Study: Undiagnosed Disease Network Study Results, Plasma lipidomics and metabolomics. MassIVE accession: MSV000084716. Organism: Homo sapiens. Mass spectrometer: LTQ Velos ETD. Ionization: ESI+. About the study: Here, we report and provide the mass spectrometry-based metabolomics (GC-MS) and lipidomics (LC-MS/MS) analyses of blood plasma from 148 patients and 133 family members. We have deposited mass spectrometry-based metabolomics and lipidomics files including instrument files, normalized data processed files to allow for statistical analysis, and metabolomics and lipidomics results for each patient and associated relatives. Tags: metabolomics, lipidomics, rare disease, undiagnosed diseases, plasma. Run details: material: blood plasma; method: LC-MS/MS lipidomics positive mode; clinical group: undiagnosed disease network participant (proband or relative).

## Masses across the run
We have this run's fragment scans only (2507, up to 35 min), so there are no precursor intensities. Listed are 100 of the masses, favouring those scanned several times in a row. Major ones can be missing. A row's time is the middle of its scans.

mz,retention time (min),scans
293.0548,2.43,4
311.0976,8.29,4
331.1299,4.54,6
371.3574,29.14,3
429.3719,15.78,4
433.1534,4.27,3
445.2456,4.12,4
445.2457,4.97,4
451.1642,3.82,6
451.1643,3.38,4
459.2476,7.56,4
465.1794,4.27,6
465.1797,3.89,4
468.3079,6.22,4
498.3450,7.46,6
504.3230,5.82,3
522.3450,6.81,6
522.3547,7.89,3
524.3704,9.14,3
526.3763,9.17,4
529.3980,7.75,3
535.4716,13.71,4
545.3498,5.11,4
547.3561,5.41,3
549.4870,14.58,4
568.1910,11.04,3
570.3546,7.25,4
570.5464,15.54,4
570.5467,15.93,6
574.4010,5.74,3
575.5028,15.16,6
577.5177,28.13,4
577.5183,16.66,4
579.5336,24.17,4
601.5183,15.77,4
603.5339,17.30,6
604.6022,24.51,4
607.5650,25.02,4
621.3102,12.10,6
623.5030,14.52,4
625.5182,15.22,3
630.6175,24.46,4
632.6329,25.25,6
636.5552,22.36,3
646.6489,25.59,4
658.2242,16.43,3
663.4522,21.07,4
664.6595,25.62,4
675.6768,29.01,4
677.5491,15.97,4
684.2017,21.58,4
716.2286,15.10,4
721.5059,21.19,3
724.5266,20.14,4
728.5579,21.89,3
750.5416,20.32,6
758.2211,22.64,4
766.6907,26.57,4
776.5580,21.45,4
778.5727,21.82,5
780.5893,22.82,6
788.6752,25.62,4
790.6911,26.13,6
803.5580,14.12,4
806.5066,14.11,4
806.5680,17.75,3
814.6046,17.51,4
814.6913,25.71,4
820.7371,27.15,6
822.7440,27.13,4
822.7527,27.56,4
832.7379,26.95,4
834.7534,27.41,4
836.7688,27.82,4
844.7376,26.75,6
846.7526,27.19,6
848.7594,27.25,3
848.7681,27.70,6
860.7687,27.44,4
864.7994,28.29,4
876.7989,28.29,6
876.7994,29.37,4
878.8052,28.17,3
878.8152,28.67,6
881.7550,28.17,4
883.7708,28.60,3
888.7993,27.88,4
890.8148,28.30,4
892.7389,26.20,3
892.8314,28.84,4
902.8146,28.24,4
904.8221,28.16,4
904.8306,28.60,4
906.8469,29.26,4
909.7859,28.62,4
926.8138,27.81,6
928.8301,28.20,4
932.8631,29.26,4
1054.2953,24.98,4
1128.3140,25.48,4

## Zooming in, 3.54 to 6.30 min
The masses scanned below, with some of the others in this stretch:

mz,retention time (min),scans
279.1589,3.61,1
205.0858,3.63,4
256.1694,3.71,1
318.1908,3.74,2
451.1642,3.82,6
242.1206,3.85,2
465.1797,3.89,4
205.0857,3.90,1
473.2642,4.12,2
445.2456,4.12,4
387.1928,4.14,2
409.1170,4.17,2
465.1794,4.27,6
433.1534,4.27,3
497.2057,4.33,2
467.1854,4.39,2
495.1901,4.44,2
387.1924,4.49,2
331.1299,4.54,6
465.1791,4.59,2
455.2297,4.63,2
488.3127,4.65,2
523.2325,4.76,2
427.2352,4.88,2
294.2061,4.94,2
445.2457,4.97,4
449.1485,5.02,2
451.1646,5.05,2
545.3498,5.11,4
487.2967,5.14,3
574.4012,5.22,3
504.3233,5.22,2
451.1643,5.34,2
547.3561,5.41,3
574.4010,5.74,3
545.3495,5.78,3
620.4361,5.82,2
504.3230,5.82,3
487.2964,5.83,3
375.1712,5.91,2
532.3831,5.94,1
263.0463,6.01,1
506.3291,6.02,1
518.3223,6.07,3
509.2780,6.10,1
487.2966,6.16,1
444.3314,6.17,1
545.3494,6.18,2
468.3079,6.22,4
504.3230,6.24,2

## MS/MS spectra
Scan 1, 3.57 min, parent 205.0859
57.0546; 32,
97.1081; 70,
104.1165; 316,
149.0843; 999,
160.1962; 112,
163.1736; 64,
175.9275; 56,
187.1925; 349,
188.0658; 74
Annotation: Composition C12H13O3+; not identified further. This scan alone may not settle the call. Much of the strong signal is not assigned to this ion.

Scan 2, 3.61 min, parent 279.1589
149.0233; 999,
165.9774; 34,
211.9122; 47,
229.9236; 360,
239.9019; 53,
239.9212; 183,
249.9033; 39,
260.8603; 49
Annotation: [M+H]+ of C16H22O4; a weak lead is Dibutyl phthalate, CCCCOC(=O)c1ccccc1C(=O)OCCCC or something close to it.
Peak formulas, by exact mass: 149.0233 = C8H5O3+ (C8H18O lost)

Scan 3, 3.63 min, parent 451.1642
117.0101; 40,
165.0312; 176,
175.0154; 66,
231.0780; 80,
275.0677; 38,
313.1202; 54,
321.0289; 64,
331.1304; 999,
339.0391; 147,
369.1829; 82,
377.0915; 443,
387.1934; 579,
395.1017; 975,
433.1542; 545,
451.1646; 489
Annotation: Losses from the precursor: H2O to 433.1542, C4H8 to 395.1017. Tentative formulas, best first: C19H33O8P2+, score 0.68; C24H29NaO5P+, score 0.09. The first would be C19H32O8P2 as [M+H]+. Under C19H33O8P2+: assigned ions: 433.1542 C19H31O7P2+, 395.1017 C15H25O8P2+, 377.0915 C15H23O7P2+, 369.1829 C19H30O5P+, 339.0391 C11H17O8P2+, 321.0289 C11H15O7P2+, 313.1202 C15H22O5P+, 231.0780 C10H16O4P+, 175.0154 C6H8O4P+, 165.0312 C5H10O4P+.

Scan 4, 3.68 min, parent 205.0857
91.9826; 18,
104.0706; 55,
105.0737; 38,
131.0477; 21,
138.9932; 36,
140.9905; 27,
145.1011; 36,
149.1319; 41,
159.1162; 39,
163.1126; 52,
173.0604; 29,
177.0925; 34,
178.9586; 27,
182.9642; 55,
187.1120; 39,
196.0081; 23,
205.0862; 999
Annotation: Composition C12H13O3+; not identified further. This scan alone may not settle the call.

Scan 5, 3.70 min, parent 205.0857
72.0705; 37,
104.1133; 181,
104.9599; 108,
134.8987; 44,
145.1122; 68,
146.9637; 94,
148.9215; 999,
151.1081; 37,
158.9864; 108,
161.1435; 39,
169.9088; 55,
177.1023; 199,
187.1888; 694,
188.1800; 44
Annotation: Composition C12H13O3+; not identified further. This scan alone may not settle the call. Much of the strong signal is not assigned to this ion.

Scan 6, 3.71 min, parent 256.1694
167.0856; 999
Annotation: Composition C17H22NO+; not identified further. Likely class: Benzene and substituted derivatives.
Peak formulas, by exact mass: 167.0856 = C13H11+ (C4H11NO lost)

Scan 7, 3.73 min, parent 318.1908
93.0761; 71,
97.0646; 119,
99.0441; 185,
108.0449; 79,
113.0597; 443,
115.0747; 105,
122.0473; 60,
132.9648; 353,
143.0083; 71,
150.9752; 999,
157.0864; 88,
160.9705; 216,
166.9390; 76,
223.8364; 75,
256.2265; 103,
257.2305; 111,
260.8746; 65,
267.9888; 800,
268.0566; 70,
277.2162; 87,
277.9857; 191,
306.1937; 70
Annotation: Composition C15H28NO6+; not identified further. This scan alone may not settle the call.

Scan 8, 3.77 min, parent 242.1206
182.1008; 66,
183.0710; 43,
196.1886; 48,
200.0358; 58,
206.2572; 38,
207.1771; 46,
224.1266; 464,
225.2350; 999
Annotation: Best ion formula, uncertain: C12H20NO2S+. This scan alone may not settle the call. Much of the strong signal is not assigned to this ion.

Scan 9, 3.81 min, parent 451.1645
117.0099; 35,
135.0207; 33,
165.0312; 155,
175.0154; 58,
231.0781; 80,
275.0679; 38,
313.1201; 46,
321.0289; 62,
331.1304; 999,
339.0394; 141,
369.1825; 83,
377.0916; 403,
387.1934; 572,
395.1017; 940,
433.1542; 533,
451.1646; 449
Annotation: Losses from the precursor: H2O to 433.1542, C4H8 to 395.1017. Tentative formulas, best first: C19H33O8P2+, score 0.54. The first would be C19H32O8P2 as [M+H]+. Under C19H33O8P2+: fragments: 433.1542 C19H31O7P2+, 395.1017 C15H25O8P2+, 377.0916 C15H23O7P2+, 369.1825 C19H30O5P+, 339.0394 C11H17O8P2+, 321.0289 C11H15O7P2+, 313.1201 C15H22O5P+, 231.0781 C10H16O4P+, 175.0154 C6H8O4P+, 165.0312 C5H10O4P+.

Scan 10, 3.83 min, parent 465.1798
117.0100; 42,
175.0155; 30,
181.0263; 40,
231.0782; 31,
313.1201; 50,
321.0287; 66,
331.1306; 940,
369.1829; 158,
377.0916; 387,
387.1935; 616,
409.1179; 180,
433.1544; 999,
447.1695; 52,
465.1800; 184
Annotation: Losses from the precursor: CH4O to 433.1544, C4H8 to 409.1179. Tentative formulas, best first: C20H35O8P2+, score 0.73. The first would be C20H34O8P2 as [M+H]+. Under C20H35O8P2+: assigned product ions: 447.1695 C20H33O7P2+, 433.1544 C19H31O7P2+, 409.1179 C16H27O8P2+, 377.0916 C15H23O7P2+, 369.1829 C19H30O5P+, 321.0287 C11H15O7P2+, 313.1201 C15H22O5P+.

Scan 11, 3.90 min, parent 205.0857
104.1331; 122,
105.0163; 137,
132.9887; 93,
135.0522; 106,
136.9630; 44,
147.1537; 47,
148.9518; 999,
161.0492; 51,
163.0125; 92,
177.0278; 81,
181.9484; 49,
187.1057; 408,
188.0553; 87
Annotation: Best ion formula, uncertain: C12H13O3+. This scan alone may not settle the call. Much of the strong signal is not assigned to this ion.

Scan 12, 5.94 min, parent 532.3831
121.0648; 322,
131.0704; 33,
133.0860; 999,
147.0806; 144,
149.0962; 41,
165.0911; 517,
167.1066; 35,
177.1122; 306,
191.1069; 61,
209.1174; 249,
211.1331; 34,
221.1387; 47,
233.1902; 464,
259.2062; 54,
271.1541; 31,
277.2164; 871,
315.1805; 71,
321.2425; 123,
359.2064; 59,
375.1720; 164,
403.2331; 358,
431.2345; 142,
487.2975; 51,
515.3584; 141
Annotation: [M+NH4]+ of C28H50O8, probably CC(C)(C)CC(C)(C)c1ccc(OCCOCCOCCOCCOCCOCCOCCO)cc1. Likely class: Benzene and substituted derivatives.
Peak formulas, by exact mass: 515.3584 = C28H51O8+ (NH3 lost); 403.2331 = C20H35O8+ (C8H19N lost); 359.2064 = C18H31O7+ (C10H23NO lost); 315.1805 = C16H27O6+; 277.2164 = C18H29O2+; 259.2062 = C18H27O+; 233.1902 = C16H25O+; 209.1174 = C12H17O3+; 191.1069 = C12H15O2+; 165.0911 = C10H13O2+; 149.0962 = C10H13O+; 147.0806 = C10H11O+; 121.0648 = C8H9O+
Possible structures for C28H50O8 [M+NH4]+ (probability): CC(C)(C)CC(C)(C)c1ccc(OCCOCCOCCOCCOCCOCCOCCO)cc1: 73%; other: 27%

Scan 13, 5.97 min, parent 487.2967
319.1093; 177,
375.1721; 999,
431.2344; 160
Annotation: Tentatively CC(C)(C)c1cc2c(c(C(C)(C)C)c1)OP(=O)(O)Oc1c(cc(C(C)(C)C)cc1C(C)(C)C)C2 (C29H43O4P, [M+H]+).
Peak formulas, by exact mass: 431.2344 = C25H36O4P+ (C4H8 lost); 375.1721 = C21H28O4P+ (C8H16 lost); 319.1093 = C17H20O4P+ (C12H24 lost)
Possible structures for C29H43O4P [M+H]+ (probability): CC(C)(C)c1cc2c(c(C(C)(C)C)c1)OP(=O)(O)Oc1c(cc(C(C)(C)C)cc1C(C)(C)C)C2: 53%; CC(C)(C)c1ccc2c(C(C)(C)C)c1Cc1c(C(C)(C)C)ccc(c1C(C)(C)C)OP(=O)(O)O2: 4%; COP1(=O)Oc2c(cc(C(C)(C)C)cc2C(C)(C)C)-c2cc(C(C)(C)C)cc(C(C)(C)C)c2O1: 4%; CC(C)(C)c1cc2c(c(C(C)(C)C)c1)Cc1c(cc(C(C)(C)C)cc1C(C)(C)C)OP(=O)(O)O2: 4%; other: 35%

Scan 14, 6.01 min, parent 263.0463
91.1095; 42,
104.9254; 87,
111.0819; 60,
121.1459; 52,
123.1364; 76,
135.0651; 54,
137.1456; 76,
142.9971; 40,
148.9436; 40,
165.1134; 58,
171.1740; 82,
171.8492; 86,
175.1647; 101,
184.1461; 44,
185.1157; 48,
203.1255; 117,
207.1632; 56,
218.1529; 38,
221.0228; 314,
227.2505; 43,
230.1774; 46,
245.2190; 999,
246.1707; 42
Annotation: Unassigned.

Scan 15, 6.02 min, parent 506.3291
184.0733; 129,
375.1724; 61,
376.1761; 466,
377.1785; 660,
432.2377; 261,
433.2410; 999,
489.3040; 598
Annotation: Losses from the precursor: NH3 to 489.3040. Tentative formulas, best first: C29H48NO4S+, score 0.67; C23H49NNaO9+, score 0.29. Under C29H48NO4S+: fragments: 489.3040 C29H45O4S+, 433.2410 C25H37O4S+, 377.1785 C21H29O4S+.

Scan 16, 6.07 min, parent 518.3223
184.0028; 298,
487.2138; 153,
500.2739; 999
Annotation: Composition C26H49NO7P+; not identified further. This scan alone may not settle the call. Much of the strong signal is not assigned to this ion.

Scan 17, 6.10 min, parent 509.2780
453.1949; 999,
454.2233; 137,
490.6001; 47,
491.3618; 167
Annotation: Composition C29H43NaO4P+; not identified further. This ion alone may not settle the call.

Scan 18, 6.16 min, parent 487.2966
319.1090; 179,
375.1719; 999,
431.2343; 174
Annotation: Tentatively CC(C)(C)c1cc2c(c(C(C)(C)C)c1)OP(=O)(O)Oc1c(cc(C(C)(C)C)cc1C(C)(C)C)C2 (C29H43O4P, [M+H]+).
Peak formulas, by exact mass: 431.2343 = C25H36O4P+ (C4H8 lost); 375.1719 = C21H28O4P+ (C8H16 lost); 319.1090 = C17H20O4P+ (C12H24 lost)
Possible structures for C29H43O4P [M+H]+ (probability): CC(C)(C)c1cc2c(c(C(C)(C)C)c1)OP(=O)(O)Oc1c(cc(C(C)(C)C)cc1C(C)(C)C)C2: 53%; CC(C)(C)c1ccc2c(C(C)(C)C)c1Cc1c(C(C)(C)C)ccc(c1C(C)(C)C)OP(=O)(O)O2: 4%; COP1(=O)Oc2c(cc(C(C)(C)C)cc2C(C)(C)C)-c2cc(C(C)(C)C)cc(C(C)(C)C)c2O1: 4%; CC(C)(C)c1cc2c(c(C(C)(C)C)c1)Cc1c(cc(C(C)(C)C)cc1C(C)(C)C)OP(=O)(O)O2: 4%; other: 35%

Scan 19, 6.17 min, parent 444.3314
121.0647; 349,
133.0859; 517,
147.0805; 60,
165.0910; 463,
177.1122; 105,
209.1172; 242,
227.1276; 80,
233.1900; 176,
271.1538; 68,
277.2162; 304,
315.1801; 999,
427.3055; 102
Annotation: [M+NH4]+ of C24H42O6, probably CC(C)(C)CC(C)(C)c1ccc(OCCOCCOCCOCCOCCO)cc1.
Peak formulas, by exact mass: 427.3055 = C24H43O6+ (NH3 lost); 315.1801 = C16H27O6+ (C8H19N lost); 271.1538 = C14H23O5+ (C10H23NO lost); 233.1900 = C16H25O+; 227.1276 = C12H19O4+; 209.1172 = C12H17O3+; 165.0910 = C10H13O2+; 147.0805 = C10H11O+; 121.0647 = C8H9O+
Possible structures for C24H42O6 [M+NH4]+ (probability): CC(C)(C)CC(C)(C)c1ccc(OCCOCCOCCOCCOCCO)cc1: 71%; CCCCCC(C)(C)c1ccc(OCCOCCOCCOCCOCCO)cc1: 4%; other: 25%

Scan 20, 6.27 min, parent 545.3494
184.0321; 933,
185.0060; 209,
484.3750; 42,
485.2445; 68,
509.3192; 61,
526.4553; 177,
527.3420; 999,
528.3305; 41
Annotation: Best ion formula, uncertain: C31H50N2O4P+. This ion alone may not settle the call.

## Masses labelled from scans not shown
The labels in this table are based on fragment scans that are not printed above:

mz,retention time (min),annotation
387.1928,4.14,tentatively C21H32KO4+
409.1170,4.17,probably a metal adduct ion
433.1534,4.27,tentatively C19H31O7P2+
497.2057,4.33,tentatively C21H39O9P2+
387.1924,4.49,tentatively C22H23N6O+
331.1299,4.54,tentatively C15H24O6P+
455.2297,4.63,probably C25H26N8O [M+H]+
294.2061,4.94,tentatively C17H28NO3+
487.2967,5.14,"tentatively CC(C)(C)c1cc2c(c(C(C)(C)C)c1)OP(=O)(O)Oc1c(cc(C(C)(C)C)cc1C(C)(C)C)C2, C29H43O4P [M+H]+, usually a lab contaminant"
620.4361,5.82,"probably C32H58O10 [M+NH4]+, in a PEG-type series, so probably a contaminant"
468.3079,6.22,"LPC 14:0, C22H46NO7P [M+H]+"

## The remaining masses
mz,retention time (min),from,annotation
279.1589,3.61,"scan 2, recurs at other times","tentatively Dibutyl phthalate or an isomer, C16H22O4 [M+H]+, usually a lab contaminant (perhaps background, or a peak's tail)"
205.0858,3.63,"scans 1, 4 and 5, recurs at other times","probably C12H13O3+ (the spectrum may be mixed) (perhaps background, or a peak's tail)"
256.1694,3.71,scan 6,C17H22NO+
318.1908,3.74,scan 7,probably C15H28NO6+
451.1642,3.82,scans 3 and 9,no label
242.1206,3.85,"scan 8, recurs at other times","tentatively C12H20NO2S+ (the spectrum may be mixed) (perhaps background, or a peak's tail)"
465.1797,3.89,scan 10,no label
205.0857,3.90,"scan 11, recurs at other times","tentatively C12H13O3+ (the spectrum may be mixed) (perhaps background, or a peak's tail)"
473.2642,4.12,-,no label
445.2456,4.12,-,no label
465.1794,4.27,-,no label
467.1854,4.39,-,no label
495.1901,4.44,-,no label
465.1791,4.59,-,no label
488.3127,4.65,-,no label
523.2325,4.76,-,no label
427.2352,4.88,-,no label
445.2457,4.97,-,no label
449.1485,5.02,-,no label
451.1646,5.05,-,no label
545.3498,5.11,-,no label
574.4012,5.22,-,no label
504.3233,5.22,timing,"probably [M+NH4]+ of the molecule that gives 487.2967 (C29H43O4P), usually a lab contaminant"
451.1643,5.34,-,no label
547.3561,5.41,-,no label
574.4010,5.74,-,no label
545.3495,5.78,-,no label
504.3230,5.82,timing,"probably [M+NH4]+ of the molecule that gives 487.2964 (C29H43O4P), usually a lab contaminant"
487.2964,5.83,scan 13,"tentatively CC(C)(C)c1cc2c(c(C(C)(C)C)c1)OP(=O)(O)Oc1c(cc(C(C)(C)C)cc1C(C)(C)C)C2, C29H43O4P [M+H]+, usually a lab contaminant"
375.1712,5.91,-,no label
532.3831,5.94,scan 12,"likely CC(C)(C)CC(C)(C)c1ccc(OCCOCCOCCOCCOCCOCCOCCO)cc1, C28H50O8 [M+NH4]+, usually a lab contaminant"
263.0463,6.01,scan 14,no label
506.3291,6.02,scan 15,no label
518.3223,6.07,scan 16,probably C26H49NO7P+ (the spectrum may be mixed)
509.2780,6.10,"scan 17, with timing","probably [M+Na]+ of the molecule that gives 487.2966 (C29H43O4P), usually a lab contaminant"
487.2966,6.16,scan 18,"tentatively CC(C)(C)c1cc2c(c(C(C)(C)C)c1)OP(=O)(O)Oc1c(cc(C(C)(C)C)cc1C(C)(C)C)C2, C29H43O4P [M+H]+, usually a lab contaminant"
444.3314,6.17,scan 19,"likely CC(C)(C)CC(C)(C)c1ccc(OCCOCCOCCOCCOCCO)cc1, C24H42O6 [M+NH4]+, usually a lab contaminant"
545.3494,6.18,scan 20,tentatively C31H50N2O4P+
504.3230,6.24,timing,"probably [M+NH4]+ of the molecule that gives 487.2966 (C29H43O4P), usually a lab contaminant"

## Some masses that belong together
- At 5.14 min, 2 masses probably come from one molecule, tentatively CC(C)(C)c1cc2c(c(C(C)(C)C)c1)OP(=O)(O)Oc1c(cc(C(C)(C)C)cc1C(C)(C)C)C2 (C29H43O4P), usually a lab contaminant: 487.2967 [M+H]+ and 504.3233 [M+NH4]+.
- At 5.83 min, 2 masses probably come from one molecule, tentatively CC(C)(C)c1cc2c(c(C(C)(C)C)c1)OP(=O)(O)Oc1c(cc(C(C)(C)C)cc1C(C)(C)C)C2 (C29H43O4P), usually a lab contaminant: 487.2964 [M+H]+ and 504.3230 [M+NH4]+.
- At 6.16 min, 3 masses probably come from one molecule, tentatively CC(C)(C)c1cc2c(c(C(C)(C)C)c1)OP(=O)(O)Oc1c(cc(C(C)(C)C)cc1C(C)(C)C)C2 (C29H43O4P), usually a lab contaminant: 487.2966 [M+H]+, 509.2780 [M+Na]+ and 504.3230 [M+NH4]+.